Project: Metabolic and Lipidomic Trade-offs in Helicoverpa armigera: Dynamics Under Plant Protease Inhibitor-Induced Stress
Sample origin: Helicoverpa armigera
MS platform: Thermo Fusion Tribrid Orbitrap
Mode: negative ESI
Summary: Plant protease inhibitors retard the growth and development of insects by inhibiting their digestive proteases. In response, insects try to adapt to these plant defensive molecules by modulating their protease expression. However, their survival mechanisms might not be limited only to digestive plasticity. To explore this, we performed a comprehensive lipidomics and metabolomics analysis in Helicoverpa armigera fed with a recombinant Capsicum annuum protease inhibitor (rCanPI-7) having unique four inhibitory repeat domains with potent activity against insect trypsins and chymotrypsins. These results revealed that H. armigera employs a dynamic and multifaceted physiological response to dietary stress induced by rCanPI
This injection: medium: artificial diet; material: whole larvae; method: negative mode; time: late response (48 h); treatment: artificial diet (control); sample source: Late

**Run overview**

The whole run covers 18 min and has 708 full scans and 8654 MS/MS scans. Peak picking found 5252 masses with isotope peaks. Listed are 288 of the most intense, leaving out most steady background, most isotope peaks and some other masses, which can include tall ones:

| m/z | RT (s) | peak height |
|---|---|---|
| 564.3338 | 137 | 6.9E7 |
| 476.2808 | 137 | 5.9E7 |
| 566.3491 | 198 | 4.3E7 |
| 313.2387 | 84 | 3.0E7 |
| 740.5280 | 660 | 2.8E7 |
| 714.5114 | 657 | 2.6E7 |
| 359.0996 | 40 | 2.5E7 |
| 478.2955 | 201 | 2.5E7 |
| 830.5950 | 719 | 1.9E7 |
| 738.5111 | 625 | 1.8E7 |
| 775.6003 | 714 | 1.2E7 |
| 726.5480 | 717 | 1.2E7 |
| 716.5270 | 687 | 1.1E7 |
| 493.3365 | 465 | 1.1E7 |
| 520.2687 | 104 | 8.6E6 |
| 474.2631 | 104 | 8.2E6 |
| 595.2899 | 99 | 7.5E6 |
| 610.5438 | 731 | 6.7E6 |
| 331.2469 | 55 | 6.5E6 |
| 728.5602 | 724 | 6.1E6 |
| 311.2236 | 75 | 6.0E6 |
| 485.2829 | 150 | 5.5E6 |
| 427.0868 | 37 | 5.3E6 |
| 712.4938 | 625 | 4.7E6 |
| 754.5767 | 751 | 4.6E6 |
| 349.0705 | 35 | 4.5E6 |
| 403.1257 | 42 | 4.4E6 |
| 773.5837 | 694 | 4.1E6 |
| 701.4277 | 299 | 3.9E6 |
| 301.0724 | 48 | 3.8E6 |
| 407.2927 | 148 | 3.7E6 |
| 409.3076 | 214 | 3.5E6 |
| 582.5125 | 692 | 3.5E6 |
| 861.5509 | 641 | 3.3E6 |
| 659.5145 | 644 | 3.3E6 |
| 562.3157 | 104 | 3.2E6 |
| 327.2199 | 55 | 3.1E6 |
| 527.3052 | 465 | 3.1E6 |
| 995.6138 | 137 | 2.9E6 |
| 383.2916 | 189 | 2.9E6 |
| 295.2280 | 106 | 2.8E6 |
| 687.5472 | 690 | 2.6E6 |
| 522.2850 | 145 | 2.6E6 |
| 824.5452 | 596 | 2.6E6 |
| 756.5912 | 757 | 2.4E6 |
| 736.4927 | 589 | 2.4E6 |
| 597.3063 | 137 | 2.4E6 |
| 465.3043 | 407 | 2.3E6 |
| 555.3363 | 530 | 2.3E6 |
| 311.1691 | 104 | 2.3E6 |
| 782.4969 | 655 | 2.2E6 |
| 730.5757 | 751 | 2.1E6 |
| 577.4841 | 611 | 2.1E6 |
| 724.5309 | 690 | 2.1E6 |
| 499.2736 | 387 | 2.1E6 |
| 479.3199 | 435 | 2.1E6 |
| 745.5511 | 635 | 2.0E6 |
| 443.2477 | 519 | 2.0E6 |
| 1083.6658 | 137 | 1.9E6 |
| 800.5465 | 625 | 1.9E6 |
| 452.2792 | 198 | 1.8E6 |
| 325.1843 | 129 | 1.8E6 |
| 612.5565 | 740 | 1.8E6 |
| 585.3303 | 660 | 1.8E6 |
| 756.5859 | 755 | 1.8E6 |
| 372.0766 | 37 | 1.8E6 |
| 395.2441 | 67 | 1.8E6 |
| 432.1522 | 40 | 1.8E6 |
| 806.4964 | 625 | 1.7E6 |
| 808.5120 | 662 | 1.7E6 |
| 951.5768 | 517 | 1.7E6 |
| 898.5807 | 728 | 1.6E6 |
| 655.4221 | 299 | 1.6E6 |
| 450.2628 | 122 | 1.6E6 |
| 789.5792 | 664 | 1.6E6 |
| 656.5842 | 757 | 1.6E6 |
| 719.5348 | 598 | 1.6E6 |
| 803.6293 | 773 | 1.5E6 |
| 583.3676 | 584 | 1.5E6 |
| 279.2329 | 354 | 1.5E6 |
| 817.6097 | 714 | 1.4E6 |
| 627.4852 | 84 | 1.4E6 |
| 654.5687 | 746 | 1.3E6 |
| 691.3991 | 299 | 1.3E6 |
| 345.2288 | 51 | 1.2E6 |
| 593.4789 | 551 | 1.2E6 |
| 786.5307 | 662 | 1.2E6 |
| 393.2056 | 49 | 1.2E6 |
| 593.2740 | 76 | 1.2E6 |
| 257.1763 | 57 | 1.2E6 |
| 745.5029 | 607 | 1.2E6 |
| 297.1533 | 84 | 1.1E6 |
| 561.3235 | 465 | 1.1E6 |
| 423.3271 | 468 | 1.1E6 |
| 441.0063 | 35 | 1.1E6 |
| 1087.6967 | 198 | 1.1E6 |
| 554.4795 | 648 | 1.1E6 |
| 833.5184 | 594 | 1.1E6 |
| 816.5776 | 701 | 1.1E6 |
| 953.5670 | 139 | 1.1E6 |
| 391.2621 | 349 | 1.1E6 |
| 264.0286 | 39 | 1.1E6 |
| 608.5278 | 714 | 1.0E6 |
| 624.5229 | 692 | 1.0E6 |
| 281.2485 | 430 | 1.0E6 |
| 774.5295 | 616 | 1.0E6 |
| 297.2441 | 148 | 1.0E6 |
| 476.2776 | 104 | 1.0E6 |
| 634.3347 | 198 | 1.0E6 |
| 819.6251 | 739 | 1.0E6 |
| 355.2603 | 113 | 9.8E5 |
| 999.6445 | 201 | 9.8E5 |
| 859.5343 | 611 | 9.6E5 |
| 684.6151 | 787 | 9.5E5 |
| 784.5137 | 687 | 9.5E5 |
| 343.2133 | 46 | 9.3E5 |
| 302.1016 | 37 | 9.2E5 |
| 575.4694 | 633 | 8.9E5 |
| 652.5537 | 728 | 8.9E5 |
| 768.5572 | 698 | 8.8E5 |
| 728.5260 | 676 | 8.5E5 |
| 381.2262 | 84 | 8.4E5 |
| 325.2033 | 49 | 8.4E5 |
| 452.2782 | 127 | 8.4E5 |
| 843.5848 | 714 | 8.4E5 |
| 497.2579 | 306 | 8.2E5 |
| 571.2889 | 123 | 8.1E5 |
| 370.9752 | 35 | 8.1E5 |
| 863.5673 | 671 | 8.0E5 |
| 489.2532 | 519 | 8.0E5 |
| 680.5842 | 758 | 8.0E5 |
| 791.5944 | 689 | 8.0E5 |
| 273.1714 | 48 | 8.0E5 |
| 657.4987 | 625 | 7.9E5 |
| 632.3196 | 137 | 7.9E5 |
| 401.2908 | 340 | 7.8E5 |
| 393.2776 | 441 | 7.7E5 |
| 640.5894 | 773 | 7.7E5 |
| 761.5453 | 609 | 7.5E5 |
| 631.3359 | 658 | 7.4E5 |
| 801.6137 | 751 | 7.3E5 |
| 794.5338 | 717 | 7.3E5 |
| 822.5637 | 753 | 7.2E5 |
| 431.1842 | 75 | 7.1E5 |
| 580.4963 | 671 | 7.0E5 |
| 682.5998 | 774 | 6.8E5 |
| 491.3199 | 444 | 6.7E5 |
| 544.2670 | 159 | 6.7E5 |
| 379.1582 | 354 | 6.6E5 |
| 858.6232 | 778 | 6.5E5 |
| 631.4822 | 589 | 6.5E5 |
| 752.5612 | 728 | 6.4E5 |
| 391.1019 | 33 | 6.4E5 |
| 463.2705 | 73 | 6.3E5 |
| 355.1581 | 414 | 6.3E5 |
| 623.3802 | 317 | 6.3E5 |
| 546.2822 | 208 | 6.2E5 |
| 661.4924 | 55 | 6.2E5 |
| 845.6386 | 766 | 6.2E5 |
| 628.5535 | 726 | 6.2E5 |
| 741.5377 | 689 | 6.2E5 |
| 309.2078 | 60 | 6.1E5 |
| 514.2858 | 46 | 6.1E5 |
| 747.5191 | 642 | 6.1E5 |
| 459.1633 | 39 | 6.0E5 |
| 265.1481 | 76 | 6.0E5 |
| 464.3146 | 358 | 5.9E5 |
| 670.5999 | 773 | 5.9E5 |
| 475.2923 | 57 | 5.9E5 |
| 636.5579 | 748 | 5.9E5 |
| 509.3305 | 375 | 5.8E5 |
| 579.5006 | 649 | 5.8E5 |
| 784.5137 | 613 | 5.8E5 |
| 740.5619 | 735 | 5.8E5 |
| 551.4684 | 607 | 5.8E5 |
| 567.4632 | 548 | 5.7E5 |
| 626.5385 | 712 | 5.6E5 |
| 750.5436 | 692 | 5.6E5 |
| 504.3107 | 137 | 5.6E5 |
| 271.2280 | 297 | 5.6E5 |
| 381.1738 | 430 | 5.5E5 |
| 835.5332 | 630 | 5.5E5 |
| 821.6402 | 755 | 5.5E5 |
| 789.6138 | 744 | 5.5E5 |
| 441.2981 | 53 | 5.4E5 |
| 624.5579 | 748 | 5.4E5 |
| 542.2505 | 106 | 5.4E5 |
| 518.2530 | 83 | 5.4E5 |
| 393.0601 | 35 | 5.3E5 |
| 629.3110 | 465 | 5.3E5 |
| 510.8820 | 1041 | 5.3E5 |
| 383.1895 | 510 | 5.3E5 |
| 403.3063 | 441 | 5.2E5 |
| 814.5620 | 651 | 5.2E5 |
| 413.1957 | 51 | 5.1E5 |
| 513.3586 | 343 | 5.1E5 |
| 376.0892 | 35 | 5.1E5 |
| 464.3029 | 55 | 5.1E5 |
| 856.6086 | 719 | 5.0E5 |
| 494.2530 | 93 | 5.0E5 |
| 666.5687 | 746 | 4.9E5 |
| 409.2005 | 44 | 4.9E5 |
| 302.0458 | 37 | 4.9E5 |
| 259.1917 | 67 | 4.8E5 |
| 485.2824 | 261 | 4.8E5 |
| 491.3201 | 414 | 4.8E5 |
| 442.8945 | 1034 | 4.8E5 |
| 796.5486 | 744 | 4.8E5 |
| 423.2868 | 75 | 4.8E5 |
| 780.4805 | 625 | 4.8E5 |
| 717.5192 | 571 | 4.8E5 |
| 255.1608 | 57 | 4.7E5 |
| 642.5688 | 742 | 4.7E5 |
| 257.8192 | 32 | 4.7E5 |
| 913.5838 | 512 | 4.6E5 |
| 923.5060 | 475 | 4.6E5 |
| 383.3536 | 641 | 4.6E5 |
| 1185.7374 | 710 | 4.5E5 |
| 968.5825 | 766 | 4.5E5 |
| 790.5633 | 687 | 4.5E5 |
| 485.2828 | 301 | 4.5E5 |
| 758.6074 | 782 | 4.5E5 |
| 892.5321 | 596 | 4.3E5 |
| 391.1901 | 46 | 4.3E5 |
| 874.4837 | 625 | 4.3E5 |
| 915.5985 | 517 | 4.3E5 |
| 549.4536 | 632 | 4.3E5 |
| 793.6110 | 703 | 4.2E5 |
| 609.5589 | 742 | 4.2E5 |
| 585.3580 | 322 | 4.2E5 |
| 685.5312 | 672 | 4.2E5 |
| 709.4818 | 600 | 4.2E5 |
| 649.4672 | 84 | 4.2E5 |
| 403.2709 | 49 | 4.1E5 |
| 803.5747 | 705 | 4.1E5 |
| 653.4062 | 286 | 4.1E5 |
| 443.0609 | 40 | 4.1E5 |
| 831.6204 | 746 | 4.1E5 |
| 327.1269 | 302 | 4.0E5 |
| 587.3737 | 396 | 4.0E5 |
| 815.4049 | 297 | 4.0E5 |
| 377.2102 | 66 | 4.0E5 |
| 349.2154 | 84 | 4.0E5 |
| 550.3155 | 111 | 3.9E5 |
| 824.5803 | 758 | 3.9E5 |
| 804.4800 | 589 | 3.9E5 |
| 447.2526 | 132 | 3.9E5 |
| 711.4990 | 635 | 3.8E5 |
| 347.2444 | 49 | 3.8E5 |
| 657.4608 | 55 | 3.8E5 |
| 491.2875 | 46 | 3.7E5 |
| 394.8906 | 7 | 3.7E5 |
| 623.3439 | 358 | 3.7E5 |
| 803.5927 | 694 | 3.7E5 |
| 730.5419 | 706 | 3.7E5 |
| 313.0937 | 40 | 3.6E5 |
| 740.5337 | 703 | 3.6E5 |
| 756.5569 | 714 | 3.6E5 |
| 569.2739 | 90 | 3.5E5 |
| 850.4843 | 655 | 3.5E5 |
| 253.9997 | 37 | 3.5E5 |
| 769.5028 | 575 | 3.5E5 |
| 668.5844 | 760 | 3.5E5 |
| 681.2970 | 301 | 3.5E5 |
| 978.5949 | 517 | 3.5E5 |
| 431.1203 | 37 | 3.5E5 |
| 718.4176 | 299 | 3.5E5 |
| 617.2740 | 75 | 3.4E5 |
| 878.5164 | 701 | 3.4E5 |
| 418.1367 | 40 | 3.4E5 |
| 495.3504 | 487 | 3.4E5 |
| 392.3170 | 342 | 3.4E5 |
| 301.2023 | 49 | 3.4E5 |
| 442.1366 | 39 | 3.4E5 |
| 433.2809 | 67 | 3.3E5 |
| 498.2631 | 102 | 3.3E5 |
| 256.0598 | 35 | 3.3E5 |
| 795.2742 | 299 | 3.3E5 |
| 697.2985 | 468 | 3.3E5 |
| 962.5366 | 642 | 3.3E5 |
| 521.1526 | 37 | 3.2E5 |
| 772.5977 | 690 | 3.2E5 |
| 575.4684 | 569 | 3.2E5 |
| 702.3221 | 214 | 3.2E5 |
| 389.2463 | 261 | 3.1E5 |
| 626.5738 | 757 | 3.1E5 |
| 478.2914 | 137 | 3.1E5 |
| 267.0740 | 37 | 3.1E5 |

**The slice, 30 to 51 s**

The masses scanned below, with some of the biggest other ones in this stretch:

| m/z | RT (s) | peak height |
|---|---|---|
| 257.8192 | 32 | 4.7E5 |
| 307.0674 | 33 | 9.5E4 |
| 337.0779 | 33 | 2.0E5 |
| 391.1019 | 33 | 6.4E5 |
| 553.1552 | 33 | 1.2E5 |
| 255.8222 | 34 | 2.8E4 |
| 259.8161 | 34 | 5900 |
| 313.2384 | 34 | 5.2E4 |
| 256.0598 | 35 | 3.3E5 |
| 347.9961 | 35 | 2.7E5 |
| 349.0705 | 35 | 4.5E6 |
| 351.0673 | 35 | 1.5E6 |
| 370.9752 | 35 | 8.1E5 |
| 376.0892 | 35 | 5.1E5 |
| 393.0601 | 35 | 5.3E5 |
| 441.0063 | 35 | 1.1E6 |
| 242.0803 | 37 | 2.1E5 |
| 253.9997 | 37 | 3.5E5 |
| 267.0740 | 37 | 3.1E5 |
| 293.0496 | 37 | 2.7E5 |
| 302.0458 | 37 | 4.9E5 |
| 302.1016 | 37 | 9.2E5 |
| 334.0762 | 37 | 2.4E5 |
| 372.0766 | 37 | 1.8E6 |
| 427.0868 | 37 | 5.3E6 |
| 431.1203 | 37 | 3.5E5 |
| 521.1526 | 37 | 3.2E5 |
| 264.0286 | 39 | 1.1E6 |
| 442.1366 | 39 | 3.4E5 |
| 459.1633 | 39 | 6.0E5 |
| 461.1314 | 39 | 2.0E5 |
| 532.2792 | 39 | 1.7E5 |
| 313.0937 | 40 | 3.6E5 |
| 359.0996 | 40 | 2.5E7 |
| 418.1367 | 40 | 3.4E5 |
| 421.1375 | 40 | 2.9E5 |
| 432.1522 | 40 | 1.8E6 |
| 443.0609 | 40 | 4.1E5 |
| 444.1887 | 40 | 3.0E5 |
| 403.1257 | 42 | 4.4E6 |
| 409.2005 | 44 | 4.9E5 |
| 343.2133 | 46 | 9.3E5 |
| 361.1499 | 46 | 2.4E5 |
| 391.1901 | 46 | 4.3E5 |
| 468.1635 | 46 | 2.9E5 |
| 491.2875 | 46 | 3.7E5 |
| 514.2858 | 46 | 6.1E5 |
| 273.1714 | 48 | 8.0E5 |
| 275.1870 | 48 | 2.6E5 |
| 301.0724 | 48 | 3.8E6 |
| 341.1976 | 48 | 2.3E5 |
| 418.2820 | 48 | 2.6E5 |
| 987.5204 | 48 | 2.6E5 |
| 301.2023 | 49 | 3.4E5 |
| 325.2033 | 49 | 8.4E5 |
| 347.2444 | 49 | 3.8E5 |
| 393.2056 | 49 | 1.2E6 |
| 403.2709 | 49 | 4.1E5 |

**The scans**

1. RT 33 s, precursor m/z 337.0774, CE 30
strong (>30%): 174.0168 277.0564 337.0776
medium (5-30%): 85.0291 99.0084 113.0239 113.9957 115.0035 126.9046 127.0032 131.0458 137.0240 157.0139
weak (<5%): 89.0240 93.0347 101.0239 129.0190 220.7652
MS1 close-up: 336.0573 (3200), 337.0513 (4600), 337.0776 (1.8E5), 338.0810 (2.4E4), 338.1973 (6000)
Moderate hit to ascorbyl glucoside, O=C1OC(C(O)CO)C(O)=C1OC1OC(CO)C(O)C(O)C1O; C12H18O11 as [M-H]-. The formula is firmer than the structure.
Assigned peaks: m/z 99.0084 C4H3O3- | m/z 113.0239 C5H5O3- | m/z 129.0190 C5H5O4- | m/z 157.0139 C6H5O5- loss of C6H12O6 | m/z 174.0168 C6H6O6-• | m/z 277.0564 C10H13O9- loss of C2H4O2 | m/z 337.0776 C12H17O11- precursor

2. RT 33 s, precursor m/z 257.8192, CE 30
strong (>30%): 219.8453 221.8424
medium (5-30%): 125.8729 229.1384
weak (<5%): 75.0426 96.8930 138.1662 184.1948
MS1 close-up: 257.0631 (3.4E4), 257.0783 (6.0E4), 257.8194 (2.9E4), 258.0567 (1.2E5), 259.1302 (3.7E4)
Likely inorganic or metal-containing ion. The spectrum may be mixed.

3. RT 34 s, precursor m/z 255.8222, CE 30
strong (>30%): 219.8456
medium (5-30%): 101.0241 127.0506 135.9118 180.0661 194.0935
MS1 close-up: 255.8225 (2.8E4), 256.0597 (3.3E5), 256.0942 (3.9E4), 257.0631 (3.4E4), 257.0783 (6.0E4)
Likely inorganic or metal-containing ion. A better scan would help confirm this. The spectrum may be mixed.

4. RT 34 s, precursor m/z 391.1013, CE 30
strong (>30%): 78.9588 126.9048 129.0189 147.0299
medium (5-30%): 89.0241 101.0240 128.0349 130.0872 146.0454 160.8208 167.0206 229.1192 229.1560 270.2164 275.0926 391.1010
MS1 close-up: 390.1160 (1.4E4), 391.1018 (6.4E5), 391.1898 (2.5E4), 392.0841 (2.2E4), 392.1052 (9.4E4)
No formula scored well. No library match.

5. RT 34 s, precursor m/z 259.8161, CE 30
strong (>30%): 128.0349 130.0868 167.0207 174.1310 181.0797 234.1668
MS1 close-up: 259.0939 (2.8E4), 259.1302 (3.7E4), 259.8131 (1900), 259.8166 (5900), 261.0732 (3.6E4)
Likely inorganic or metal-containing ion. A better scan would help confirm this. The spectrum may be mixed.

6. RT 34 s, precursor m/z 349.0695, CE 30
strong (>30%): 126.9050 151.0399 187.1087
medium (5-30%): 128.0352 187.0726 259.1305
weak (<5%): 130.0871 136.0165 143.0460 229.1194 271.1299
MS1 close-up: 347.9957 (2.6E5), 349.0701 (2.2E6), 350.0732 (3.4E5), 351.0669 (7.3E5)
C14H18ClO8-; most likely C14H18O8 as [M+Cl]-. No structure assigned.
Chance of each structure for C14H18O8 [M+Cl]-: 0.49 COC(=O)c1ccc(OC2OC(CO)C(O)C(O)C2O)cc1 | 0.05 COC(=O)c1cccc(OC2OC(CO)C(O)C(O)C2O)c1 | 0.46 other
Assigned peaks: m/z 151.0399 C8H7O3- loss of C6H11ClO5

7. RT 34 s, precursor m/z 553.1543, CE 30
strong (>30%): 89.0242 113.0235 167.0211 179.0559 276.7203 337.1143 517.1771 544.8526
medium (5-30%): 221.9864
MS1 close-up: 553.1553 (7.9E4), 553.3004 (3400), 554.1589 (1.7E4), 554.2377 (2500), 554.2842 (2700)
C19H34ClO16-; most likely C19H34O16 as [M+Cl]-. No structure assigned.
Assigned peaks: m/z 89.0242 C3H5O3- | m/z 113.0235 C5H5O3- | m/z 179.0559 C6H11O6- | m/z 337.1143 C13H21O10- | m/z 517.1771 C19H33O16- loss of HCl

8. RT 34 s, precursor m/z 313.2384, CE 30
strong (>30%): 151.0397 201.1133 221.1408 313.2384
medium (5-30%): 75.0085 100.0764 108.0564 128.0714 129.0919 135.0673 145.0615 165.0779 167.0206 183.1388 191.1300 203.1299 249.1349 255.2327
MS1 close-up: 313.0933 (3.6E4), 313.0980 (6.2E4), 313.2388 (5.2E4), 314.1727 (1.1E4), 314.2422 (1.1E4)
Ion formula probably C18H33O4-. The spectrum may be mixed.

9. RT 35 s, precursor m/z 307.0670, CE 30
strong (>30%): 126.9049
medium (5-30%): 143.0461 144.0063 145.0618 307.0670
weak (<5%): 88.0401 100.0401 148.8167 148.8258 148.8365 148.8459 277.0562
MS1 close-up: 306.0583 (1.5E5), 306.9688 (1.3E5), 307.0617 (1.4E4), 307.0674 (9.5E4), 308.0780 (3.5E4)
No formula scored well. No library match. The spectrum may be mixed.

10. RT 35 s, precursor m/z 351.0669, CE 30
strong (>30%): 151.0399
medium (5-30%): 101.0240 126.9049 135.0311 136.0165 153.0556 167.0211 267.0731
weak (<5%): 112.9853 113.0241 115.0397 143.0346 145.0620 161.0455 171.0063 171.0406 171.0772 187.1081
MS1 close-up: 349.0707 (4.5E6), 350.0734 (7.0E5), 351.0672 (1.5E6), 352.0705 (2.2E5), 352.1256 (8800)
C14H18ClO8-; most likely C14H18O8 as [M+Cl]-. No structure assigned. What was isolated is the M+2 isotope of that ion.

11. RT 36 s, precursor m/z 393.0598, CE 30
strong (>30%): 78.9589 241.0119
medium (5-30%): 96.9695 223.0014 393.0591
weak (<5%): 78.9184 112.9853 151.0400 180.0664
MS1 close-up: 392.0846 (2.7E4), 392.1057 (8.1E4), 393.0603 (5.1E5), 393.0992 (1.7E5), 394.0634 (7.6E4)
C14H18O11P-; most likely C14H19O11P as [M-H]-. No structure assigned.
Assigned peaks: m/z 78.9589 O3P- | m/z 96.9695 H2O4P- | m/z 151.0400 C8H7O3- | m/z 223.0014 C6H8O7P- loss of C8H10O4 | m/z 241.0119 C6H10O8P- loss of C8H8O3 | m/z 393.0591 C14H18O11P- precursor

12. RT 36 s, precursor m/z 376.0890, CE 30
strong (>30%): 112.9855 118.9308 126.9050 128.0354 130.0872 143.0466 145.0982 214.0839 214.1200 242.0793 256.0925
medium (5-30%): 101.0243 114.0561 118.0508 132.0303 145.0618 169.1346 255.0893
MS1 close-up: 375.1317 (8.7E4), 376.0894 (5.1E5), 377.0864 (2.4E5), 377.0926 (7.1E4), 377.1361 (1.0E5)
Elutes with scan 6, and the two masses fit one molecule, C14H18O8, as [M+Cl]- there and [M+NO3]- here. From this scan alone: Reads as magnesium adduct ion (MgC17H17N2O5Na-).

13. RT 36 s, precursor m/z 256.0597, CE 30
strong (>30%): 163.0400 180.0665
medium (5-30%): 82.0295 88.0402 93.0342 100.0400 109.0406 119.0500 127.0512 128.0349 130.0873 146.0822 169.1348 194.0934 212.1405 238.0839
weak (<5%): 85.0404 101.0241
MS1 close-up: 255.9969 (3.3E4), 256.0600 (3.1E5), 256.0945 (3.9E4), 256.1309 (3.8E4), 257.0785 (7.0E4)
No formula scored well. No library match.

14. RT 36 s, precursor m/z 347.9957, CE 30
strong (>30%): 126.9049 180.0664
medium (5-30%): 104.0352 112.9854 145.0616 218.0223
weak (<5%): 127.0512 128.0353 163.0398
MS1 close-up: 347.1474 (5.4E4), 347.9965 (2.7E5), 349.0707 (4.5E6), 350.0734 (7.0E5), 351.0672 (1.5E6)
No formula scored well. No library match.

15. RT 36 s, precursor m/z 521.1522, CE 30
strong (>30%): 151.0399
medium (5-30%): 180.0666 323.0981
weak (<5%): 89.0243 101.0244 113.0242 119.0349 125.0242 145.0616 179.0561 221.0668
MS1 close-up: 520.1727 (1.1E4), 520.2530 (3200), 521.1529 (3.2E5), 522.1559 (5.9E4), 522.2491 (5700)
Composition C21H29O15-; not identified further.
Assigned peaks: m/z 89.0243 C3H5O3- | m/z 151.0399 C8H7O3- | m/z 323.0981 C12H19O10- loss of C9H10O5

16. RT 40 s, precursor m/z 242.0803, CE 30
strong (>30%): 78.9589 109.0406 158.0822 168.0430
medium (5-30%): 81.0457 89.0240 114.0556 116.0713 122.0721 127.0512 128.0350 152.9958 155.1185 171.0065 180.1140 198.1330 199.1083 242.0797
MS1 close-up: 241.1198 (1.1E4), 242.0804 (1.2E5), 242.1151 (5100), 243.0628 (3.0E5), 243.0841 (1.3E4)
Composition C7H17NO6P-; not identified further.
Assigned peaks: m/z 78.9589 O3P- loss of C7H17NO3 | m/z 89.0240 C3H5O3- loss of C4H12NO3P | m/z 114.0556 C5H8NO2- | m/z 116.0713 C5H10NO2- loss of C2H7O4P | m/z 128.0350 C5H6NO3- | m/z 152.9958 C3H6O5P- loss of C4H11NO | m/z 158.0822 C7H12NO3- | m/z 168.0430 C4H11NO4P- loss of C3H6O2 | m/z 171.0065 C3H8O6P- loss of C4H9N | m/z 242.0797 C7H17NO6P- precursor

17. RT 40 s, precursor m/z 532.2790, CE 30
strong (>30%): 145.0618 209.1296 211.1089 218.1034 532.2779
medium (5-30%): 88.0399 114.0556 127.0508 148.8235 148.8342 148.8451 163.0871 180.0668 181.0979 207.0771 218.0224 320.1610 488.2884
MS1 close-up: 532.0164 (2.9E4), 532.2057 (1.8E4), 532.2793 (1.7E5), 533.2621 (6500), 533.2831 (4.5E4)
C26H38N5O7-; most likely C26H39N5O7 as [M-H]-. No structure assigned. Class: Polypeptides. A better scan would help confirm this.
Chance of each structure for C26H39N5O7 [M-H]-: 0.15 CC(C)CC(NC(=O)C1CCCN1C(=O)C1CCC(=O)N1)C(=O)N1CCCC1C(=O)N1CCCC1C(=O)O (in silico) | 0.03 CCC(C)C(NC(=O)C1CCCN1C(=O)C1CCC(=O)N1)C(=O)N1CCCC1C(=O)N1CCCC1C(=O)O (in silico) | 0.82 other
Assigned peaks: m/z 88.0399 C3H6NO2- | m/z 114.0556 C5H8NO2- | m/z 127.0508 C5H7N2O2- | m/z 145.0618 C5H9N2O3- | m/z 163.0871 C9H11N2O- | m/z 180.0668 C9H10NO3- | m/z 181.0979 C9H13N2O2- | m/z 207.0771 C10H11N2O3- | m/z 209.1296 C11H17N2O2- | m/z 211.1089 C10H15N2O3- | m/z 320.1610 C16H22N3O4- | m/z 488.2884 C25H38N5O5- loss of CO2 | m/z 532.2779 C26H38N5O7- precursor

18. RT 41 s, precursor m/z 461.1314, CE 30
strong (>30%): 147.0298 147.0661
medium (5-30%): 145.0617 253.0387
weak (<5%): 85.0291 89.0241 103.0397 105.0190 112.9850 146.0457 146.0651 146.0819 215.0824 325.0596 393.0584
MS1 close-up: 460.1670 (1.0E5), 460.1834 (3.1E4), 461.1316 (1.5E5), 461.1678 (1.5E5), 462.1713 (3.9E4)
Composition C19H25O13-; not identified further. Another ion of the same compound would help confirm this.
Assigned peaks: m/z 147.0298 C5H7O5- | m/z 147.0661 C6H11O4-

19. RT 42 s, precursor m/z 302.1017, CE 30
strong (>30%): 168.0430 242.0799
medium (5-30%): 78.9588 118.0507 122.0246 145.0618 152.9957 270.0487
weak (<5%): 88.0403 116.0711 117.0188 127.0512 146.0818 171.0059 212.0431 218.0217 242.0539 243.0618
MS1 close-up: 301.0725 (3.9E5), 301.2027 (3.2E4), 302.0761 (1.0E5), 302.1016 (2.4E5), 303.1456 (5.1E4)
[M+HCOO]- of C8H20NO6P. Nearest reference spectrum Glycero-3-phosphocholine, C[N+](C)(C)CCOP(=O)([O-])OCC(O)CO; the fit is partial, so an isomer is as likely.
Assigned peaks: m/z 78.9588 O3P- | m/z 152.9957 C3H6O5P- loss of C6H15NO3 | m/z 168.0430 C4H11NO4P- loss of C5H10O4 | m/z 171.0059 C3H8O6P- loss of C6H13NO2 | m/z 242.0799 C7H17NO6P- loss of C2H4O2

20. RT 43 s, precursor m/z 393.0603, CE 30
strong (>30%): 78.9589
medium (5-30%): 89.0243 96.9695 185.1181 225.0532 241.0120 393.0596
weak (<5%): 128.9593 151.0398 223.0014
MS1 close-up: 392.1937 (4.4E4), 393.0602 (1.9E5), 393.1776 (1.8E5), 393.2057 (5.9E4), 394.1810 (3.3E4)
C14H18O11P-; most likely C14H19O11P as [M-H]-. No structure assigned.
Assigned peaks: m/z 78.9589 O3P- | m/z 89.0243 C3H5O3- | m/z 96.9695 H2O4P- | m/z 225.0532 C7H14O6P- loss of C7H4O5 | m/z 241.0120 C6H10O8P- loss of C8H8O3 | m/z 393.0596 C14H18O11P- precursor

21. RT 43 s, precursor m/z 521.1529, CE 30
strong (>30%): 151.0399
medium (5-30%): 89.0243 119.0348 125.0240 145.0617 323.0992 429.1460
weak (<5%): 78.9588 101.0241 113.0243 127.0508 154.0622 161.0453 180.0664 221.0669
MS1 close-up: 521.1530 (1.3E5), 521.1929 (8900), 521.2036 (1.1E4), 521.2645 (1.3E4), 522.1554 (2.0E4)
Composition C21H29O15-; not identified further.
Assigned peaks: m/z 89.0243 C3H5O3- | m/z 101.0241 C4H5O3- | m/z 119.0348 C4H7O4- | m/z 125.0240 C6H5O3- | m/z 151.0399 C8H7O3- | m/z 323.0992 C12H19O10- loss of C9H10O5

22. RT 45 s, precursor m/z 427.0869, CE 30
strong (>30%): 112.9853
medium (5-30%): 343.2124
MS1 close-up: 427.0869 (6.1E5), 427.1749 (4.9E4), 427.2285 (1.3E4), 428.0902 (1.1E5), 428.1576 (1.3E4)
Appears at about the same time as scan 6, and the two masses fit one molecule, C14H18O8, as [M+Cl]- there and [M+CF3COO]- here. Without that clue: Composition C16H20NaO12-; not identified further. Another ion of the same compound would help confirm this.
Assigned peaks: m/z 112.9853 C2H2NaO4-

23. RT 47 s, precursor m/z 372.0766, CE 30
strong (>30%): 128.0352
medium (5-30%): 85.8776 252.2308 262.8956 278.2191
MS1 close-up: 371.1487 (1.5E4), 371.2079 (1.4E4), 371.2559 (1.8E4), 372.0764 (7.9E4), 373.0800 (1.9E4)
Formula candidates: C15H18NO8S- 0.20. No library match.

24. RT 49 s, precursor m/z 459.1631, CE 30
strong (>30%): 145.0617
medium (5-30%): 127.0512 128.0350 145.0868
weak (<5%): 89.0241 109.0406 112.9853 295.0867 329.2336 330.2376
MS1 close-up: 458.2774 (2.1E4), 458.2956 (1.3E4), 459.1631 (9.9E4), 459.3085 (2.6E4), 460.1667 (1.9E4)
Formula candidates: C19H27N2O11- 0.40; C20H31N2O6S2- 0.13. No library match.

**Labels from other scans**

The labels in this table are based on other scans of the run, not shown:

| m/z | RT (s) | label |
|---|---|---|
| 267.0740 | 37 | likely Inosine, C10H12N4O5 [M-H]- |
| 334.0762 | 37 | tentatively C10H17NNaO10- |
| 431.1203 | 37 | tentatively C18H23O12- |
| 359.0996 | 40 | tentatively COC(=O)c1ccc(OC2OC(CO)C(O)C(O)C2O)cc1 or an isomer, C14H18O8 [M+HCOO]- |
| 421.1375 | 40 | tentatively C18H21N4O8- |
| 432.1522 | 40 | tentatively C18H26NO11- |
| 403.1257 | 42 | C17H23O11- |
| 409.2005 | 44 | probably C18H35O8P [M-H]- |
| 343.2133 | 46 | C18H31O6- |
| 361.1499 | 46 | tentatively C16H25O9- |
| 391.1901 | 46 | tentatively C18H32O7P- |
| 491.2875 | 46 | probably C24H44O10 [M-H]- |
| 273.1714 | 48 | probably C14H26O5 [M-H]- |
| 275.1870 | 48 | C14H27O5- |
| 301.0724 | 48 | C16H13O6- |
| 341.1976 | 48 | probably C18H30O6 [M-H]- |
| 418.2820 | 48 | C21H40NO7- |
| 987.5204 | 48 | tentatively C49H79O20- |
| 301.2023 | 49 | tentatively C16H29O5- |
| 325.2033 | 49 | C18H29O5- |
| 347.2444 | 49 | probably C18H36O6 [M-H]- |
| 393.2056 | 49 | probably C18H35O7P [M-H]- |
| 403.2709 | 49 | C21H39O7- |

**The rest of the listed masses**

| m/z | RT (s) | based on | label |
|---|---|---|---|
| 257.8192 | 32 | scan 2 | probably an inorganic or metal-containing ion |
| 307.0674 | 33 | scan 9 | unlabelled |
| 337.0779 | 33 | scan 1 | tentatively ascorbyl glucoside or an isomer, C12H18O11 [M-H]- |
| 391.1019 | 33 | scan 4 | unlabelled |
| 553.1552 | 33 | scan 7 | probably C19H34O16 [M+Cl]- |
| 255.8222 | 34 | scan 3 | probably an inorganic or metal-containing ion |
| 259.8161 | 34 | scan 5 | probably an inorganic or metal-containing ion |
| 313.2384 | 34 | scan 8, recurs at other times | tentatively C18H33O4- (the spectrum may be mixed) (perhaps background, or a peak's tail) |
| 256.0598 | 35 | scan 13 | unlabelled |
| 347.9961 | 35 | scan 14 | unlabelled |
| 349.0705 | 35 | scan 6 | probably C14H18O8 [M+Cl]- |
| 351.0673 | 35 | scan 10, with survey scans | probably an isotope peak of 349.0705 |
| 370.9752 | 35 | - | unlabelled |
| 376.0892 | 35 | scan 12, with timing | probably [M+NO3]- of the molecule that gives 349.0705 (C14H18O8) |
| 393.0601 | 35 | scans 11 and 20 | probably C14H19O11P [M-H]- |
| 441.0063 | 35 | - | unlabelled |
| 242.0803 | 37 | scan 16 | C7H17NO6P- |
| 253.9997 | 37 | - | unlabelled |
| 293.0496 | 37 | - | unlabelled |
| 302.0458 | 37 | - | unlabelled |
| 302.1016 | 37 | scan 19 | tentatively Glycero-3-phosphocholine or an isomer, C8H20NO6P [M+HCOO]- |
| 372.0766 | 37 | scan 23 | unlabelled |
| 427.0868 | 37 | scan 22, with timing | probably C16H20NaO12-, though it may just be [M+CF3COO]- of the molecule that gives 349.0705 (C14H18O8) |
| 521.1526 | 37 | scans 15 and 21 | C21H29O15- |
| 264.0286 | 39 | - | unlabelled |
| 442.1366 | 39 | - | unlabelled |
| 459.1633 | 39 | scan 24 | unlabelled |
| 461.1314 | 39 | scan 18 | probably C19H25O13- |
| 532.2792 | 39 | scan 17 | probably C26H39N5O7 [M-H]- |
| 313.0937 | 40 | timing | probably [M-H]- of the molecule that gives 359.0996 (tentatively COC(=O)c1ccc(OC2OC(CO)C(O)C(O)C2O)cc1 or an isomer) |
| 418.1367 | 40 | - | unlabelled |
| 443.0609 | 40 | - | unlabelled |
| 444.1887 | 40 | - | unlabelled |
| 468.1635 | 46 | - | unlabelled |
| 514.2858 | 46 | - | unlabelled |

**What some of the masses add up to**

- At 35 s, 2 masses probably come from one molecule, C14H18O8: 349.0705 [M+Cl]- and 376.0892 [M+NO3]-.
- At 40 s, 2 masses probably come from one molecule, tentatively COC(=O)c1ccc(OC2OC(CO)C(O)C(O)C2O)cc1 or an isomer (C14H18O8): 359.0996 [M+HCOO]- and 313.0937 [M-H]-.